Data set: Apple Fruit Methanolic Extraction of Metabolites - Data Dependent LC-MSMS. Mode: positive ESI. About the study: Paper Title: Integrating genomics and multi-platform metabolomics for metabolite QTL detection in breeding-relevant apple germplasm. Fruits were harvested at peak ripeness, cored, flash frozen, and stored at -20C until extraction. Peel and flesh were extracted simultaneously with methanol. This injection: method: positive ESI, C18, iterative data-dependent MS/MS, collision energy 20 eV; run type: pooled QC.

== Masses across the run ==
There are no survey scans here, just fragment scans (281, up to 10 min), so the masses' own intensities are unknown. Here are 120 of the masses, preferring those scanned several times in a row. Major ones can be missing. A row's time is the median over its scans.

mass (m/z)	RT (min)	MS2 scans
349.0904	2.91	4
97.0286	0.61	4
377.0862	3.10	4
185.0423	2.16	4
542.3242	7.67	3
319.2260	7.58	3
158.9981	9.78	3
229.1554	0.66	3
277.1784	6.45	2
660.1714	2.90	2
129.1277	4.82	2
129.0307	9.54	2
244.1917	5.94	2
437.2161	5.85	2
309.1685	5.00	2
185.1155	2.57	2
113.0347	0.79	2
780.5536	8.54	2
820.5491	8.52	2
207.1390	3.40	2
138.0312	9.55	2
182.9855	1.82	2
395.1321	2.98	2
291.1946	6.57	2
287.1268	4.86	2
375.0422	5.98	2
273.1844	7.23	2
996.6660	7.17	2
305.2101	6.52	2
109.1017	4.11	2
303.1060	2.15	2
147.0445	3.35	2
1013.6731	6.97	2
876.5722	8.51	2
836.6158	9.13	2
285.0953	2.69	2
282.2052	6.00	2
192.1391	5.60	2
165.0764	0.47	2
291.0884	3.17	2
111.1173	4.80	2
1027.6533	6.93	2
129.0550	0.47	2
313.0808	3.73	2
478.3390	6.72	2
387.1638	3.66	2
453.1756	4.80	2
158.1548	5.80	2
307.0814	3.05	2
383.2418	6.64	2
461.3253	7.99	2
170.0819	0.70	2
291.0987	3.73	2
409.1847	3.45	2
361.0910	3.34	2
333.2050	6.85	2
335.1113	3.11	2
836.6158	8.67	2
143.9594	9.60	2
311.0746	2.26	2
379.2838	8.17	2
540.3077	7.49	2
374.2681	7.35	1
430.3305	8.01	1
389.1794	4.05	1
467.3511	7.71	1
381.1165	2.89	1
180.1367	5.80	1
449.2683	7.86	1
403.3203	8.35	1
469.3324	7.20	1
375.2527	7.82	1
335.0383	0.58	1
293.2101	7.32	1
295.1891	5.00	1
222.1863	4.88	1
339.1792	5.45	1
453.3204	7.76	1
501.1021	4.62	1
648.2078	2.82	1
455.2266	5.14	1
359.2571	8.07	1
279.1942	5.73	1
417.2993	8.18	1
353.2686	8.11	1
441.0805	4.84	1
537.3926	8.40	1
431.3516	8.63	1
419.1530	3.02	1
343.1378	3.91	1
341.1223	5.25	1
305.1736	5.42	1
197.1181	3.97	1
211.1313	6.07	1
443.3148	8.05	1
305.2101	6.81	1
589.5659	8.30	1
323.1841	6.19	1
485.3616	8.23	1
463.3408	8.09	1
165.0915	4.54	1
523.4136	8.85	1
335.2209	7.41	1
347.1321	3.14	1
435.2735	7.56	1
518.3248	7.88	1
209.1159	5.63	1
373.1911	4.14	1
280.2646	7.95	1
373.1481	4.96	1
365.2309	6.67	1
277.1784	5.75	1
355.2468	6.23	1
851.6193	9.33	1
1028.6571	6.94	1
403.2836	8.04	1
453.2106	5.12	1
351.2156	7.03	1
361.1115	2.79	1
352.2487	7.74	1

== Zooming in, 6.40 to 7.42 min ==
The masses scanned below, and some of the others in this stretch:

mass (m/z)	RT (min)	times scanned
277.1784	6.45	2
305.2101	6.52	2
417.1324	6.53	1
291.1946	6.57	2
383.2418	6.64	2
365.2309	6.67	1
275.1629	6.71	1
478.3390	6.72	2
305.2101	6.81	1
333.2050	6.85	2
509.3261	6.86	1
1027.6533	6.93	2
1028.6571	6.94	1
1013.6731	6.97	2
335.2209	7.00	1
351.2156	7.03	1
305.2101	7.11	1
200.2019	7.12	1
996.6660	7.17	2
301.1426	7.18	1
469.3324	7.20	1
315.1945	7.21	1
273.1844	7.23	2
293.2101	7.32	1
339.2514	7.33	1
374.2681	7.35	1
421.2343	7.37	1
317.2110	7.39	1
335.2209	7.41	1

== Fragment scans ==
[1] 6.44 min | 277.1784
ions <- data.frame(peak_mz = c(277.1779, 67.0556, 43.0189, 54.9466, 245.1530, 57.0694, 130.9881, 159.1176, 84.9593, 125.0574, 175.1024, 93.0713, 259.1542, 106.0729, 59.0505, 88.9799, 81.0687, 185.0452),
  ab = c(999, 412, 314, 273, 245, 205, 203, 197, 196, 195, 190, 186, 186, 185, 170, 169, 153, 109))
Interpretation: Best ion formula, uncertain: C15H26NaO3+. A better scan would help confirm this.

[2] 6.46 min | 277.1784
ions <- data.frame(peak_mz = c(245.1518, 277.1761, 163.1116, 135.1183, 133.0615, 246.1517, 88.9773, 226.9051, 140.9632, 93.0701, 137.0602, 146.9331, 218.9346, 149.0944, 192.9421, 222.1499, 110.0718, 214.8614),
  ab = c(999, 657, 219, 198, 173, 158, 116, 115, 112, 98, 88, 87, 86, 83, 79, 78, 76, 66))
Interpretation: Precursor loses CH4O to 245.1518. Fragments: 245.1518 C14H22NaO2+, 163.1116 C11H15O+, 93.0701 C7H9+. Best ion formula, uncertain: C15H26NaO3+.

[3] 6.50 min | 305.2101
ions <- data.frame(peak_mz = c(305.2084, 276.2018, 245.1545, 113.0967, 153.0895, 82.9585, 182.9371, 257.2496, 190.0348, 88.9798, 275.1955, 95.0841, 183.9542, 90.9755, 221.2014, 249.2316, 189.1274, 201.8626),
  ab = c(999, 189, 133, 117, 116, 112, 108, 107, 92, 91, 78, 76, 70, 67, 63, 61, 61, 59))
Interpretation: By mass alone: 113.0967 C7H13O+.

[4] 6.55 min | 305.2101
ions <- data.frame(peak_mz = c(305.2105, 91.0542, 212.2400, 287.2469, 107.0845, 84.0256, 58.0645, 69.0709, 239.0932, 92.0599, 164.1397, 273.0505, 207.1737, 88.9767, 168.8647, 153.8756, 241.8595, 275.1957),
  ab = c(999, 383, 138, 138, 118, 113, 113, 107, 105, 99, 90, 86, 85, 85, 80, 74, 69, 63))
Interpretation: By mass alone: 91.0542 C7H7+, 69.0709 C5H9+, 58.0645 C3H8N+. Possible markers: 91.0542 (benzyl or tropylium).

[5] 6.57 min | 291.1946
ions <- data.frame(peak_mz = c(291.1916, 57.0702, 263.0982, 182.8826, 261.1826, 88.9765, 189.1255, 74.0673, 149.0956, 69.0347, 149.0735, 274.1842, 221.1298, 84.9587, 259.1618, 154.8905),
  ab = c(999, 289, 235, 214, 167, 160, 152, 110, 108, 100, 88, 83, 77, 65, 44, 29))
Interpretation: Precursor loses CH2O to 261.1826. By mass alone: 57.0702 C4H9+.

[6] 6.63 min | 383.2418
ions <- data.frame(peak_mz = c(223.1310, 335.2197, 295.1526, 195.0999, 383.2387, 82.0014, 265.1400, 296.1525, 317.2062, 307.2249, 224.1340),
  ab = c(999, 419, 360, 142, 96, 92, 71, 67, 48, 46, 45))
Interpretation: Likely formula C19H36O6 ([M+Na]+, ion C19H36NaO6+). A better scan would help confirm this.

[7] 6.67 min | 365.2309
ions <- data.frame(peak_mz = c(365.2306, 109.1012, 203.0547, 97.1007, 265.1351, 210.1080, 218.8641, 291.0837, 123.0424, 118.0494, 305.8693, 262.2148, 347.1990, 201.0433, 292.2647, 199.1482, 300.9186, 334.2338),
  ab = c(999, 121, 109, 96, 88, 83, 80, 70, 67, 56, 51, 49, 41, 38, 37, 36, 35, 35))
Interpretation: Ion formula C19H34NaO5+; adduct and structure open. This ion alone may not settle the call.

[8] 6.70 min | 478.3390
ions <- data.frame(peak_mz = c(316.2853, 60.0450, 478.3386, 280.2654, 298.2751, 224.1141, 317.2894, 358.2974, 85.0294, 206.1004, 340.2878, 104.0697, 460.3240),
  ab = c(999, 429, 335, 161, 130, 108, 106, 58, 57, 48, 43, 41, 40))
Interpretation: Precursor loses C6H10O5 to 316.2853, C6H12O6 to 298.2751. Assigned product ions: 358.2974 C20H40NO4+, 316.2853 C18H38NO3+, 298.2751 C18H36NO2+, 280.2654 C18H34NO+, 224.1141 C8H18NO6+, 60.0450 C2H6NO+. A weak lead: HexCer 18:0;O2, C24H47NO8, [M+H]+.

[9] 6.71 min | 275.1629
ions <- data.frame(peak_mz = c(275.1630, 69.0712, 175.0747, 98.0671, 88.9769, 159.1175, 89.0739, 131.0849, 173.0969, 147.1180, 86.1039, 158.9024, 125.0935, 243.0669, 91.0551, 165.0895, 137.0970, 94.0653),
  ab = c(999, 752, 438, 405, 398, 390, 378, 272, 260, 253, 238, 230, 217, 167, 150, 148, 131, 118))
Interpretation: By mass alone: 159.1175 C12H15+, 147.1180 C11H15+, 137.0970 C9H13O+, 94.0653 C6H8N+, 91.0551 C7H7+. Possible markers: 91.0551 (benzyl or tropylium).

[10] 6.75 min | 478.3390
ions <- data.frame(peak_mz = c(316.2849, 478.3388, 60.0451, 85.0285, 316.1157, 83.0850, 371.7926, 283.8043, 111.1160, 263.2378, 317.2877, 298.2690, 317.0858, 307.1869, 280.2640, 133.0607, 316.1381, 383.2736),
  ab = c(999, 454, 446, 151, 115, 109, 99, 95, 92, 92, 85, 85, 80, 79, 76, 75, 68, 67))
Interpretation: Precursor loses C6H10O5 to 316.2849. Fragments: 316.2849 C18H38NO3+, 60.0451 C2H6NO+. Best ion formula, uncertain: C24H48NO8+.

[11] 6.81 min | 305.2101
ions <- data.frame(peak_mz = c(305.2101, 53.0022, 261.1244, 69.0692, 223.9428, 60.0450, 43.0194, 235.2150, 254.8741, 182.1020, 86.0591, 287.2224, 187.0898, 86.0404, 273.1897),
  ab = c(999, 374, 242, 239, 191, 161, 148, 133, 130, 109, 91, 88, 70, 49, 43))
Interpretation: By mass alone: 69.0692 C5H9+, 60.0450 C2H6NO+.

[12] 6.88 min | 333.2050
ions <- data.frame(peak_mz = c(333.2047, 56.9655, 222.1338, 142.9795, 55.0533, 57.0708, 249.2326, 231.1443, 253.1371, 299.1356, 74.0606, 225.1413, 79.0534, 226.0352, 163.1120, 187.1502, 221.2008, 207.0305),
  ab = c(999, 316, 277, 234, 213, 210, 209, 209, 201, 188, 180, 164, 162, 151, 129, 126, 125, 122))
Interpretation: By mass alone: 74.0606 C3H8NO+, 57.0708 C4H9+.

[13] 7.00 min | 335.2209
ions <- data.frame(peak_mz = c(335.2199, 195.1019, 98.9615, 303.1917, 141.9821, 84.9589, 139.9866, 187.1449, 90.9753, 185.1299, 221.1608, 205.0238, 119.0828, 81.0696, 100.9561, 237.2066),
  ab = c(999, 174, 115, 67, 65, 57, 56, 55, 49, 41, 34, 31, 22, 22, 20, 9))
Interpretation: Peaks explained: 195.1019 C11H15O3+, 81.0696 C6H9+. Best ion formula, uncertain: C18H32NaO4+.

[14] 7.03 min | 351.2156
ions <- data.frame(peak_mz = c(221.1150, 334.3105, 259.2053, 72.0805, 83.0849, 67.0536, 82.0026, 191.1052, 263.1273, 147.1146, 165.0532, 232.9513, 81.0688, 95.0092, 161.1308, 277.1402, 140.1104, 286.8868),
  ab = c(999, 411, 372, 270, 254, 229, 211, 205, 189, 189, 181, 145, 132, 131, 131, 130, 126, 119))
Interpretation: Best ion formula, uncertain: C18H32NaO5+. The call may need more than this one scan.

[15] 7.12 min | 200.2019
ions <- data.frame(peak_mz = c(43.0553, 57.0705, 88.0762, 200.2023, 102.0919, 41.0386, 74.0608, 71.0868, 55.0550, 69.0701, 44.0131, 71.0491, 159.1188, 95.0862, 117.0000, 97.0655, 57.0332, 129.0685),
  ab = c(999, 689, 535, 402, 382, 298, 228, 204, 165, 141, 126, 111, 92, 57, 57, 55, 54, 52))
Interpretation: Assigned ions: 102.0919 C5H12NO+, 88.0762 C4H10NO+, 57.0705 C4H9+, 43.0553 C3H7+. [M+H]+ of C12H25NO; a weak lead is Dodecanamide, CCCCCCCCCCCC(N)=O or something close to it.

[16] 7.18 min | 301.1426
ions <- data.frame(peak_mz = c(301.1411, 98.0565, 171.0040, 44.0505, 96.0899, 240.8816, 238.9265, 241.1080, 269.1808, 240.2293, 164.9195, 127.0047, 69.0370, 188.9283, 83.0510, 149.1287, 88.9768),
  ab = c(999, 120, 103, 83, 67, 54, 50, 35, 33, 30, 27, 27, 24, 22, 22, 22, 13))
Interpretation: By mass alone: 149.1287 C6H17N2O2+, 44.0505 C2H6N+.

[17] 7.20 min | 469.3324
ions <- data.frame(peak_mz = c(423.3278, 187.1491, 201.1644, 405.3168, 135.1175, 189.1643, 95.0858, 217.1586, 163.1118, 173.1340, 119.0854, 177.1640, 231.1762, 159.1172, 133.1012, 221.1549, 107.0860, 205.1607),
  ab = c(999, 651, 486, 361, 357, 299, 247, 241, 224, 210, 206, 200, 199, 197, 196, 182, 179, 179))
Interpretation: Assigned ions: 423.3278 C29H43O2+, 405.3168 C29H41O+, 201.1644 C15H21+, 187.1491 C14H19+. Ion formula C30H45O4+; adduct and structure open. Class: Prenol lipids.

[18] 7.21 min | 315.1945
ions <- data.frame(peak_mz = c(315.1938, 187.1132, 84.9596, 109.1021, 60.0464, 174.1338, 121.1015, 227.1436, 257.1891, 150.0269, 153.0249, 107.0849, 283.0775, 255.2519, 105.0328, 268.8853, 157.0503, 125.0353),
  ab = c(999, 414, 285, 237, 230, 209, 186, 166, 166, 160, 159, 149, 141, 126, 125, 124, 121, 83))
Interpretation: By mass alone: 121.1015 C9H13+, 109.1021 C8H13+, 107.0849 C8H11+.

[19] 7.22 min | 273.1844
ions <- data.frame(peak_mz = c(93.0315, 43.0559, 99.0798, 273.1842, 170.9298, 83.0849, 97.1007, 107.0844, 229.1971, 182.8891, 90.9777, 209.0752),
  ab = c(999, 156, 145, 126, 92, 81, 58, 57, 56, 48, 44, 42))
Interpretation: By mass alone: 97.1007 C7H13+, 83.0849 C6H11+.

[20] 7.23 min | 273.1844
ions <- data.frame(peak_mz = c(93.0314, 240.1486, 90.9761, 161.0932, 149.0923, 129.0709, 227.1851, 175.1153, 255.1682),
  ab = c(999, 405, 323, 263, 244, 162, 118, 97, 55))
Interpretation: By mass alone: 129.0709 C10H9+.

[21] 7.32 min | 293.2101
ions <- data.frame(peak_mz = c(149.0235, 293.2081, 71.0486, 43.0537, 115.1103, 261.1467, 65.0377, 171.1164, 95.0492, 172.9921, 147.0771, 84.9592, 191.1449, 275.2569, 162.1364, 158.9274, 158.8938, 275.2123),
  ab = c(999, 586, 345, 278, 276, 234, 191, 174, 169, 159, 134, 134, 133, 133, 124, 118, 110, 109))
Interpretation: By mass alone: 43.0537 C3H7+.

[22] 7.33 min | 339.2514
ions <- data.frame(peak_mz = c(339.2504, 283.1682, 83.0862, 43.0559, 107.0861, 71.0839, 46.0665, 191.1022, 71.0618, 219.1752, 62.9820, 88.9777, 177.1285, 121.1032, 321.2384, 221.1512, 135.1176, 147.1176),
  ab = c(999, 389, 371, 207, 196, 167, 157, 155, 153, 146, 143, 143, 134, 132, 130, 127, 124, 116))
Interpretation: By mass alone: 135.1176 C10H15+, 107.0861 C8H11+, 83.0862 C6H11+.

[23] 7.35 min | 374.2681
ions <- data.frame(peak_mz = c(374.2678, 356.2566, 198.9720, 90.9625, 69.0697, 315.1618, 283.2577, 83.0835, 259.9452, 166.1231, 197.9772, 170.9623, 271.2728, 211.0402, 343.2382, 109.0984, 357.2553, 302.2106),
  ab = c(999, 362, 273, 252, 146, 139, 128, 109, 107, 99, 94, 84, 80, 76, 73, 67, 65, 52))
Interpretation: Precursor loses H2O to 356.2566. By mass alone: 69.0697 C5H9+.

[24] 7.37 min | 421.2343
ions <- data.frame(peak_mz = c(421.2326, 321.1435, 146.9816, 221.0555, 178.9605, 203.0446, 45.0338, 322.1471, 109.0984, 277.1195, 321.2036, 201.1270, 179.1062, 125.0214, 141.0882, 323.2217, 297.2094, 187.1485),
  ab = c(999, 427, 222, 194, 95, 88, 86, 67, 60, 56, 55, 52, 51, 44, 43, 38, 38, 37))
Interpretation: Fragments: 321.1435 C12H27NaO6P+, 221.0555 C6H15NaO5P+, 203.0446 C6H13NaO4P+, 146.9816 C2H5NaO4P+. Tentative: Tri(butoxyethyl)phosphate (C18H39O7P, [M+Na]+), CCCCOCCOP(=O)(OCCOCCCC)OCCOCCCC, or a close isomer. Compound class: Organic phosphoric acids and derivatives.

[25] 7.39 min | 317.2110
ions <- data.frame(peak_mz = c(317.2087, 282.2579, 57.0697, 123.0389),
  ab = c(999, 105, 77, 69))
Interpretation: Ion formula C18H30NaO3+; adduct and structure open. This ion alone may not settle the call.

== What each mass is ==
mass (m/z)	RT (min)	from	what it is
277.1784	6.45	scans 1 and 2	tentatively C15H26NaO3+
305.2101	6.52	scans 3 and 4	unknown
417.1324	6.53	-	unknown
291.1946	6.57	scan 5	unknown
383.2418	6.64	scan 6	probably C19H36O6 [M+Na]+
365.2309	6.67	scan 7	probably C19H34NaO5+
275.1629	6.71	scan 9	unknown
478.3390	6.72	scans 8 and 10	tentatively HexCer 18:0;O2, C24H47NO8 [M+H]+
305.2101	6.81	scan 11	unknown
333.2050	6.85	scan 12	unknown
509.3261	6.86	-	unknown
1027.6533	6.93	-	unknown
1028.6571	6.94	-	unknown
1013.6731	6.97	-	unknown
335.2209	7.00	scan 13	tentatively C18H32NaO4+
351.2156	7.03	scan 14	tentatively C18H32NaO5+
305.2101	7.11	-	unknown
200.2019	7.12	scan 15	tentatively Dodecanamide or an isomer, C12H25NO [M+H]+, usually a lab contaminant
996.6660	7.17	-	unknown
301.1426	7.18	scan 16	unknown
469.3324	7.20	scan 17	C30H45O4+
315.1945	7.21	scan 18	unknown
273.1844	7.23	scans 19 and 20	unknown
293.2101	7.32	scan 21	unknown
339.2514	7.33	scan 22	unknown
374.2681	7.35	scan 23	unknown
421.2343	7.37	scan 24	tentatively Tri(butoxyethyl)phosphate or an isomer, C18H39O7P [M+Na]+, usually a lab contaminant
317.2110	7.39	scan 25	probably C18H30NaO3+
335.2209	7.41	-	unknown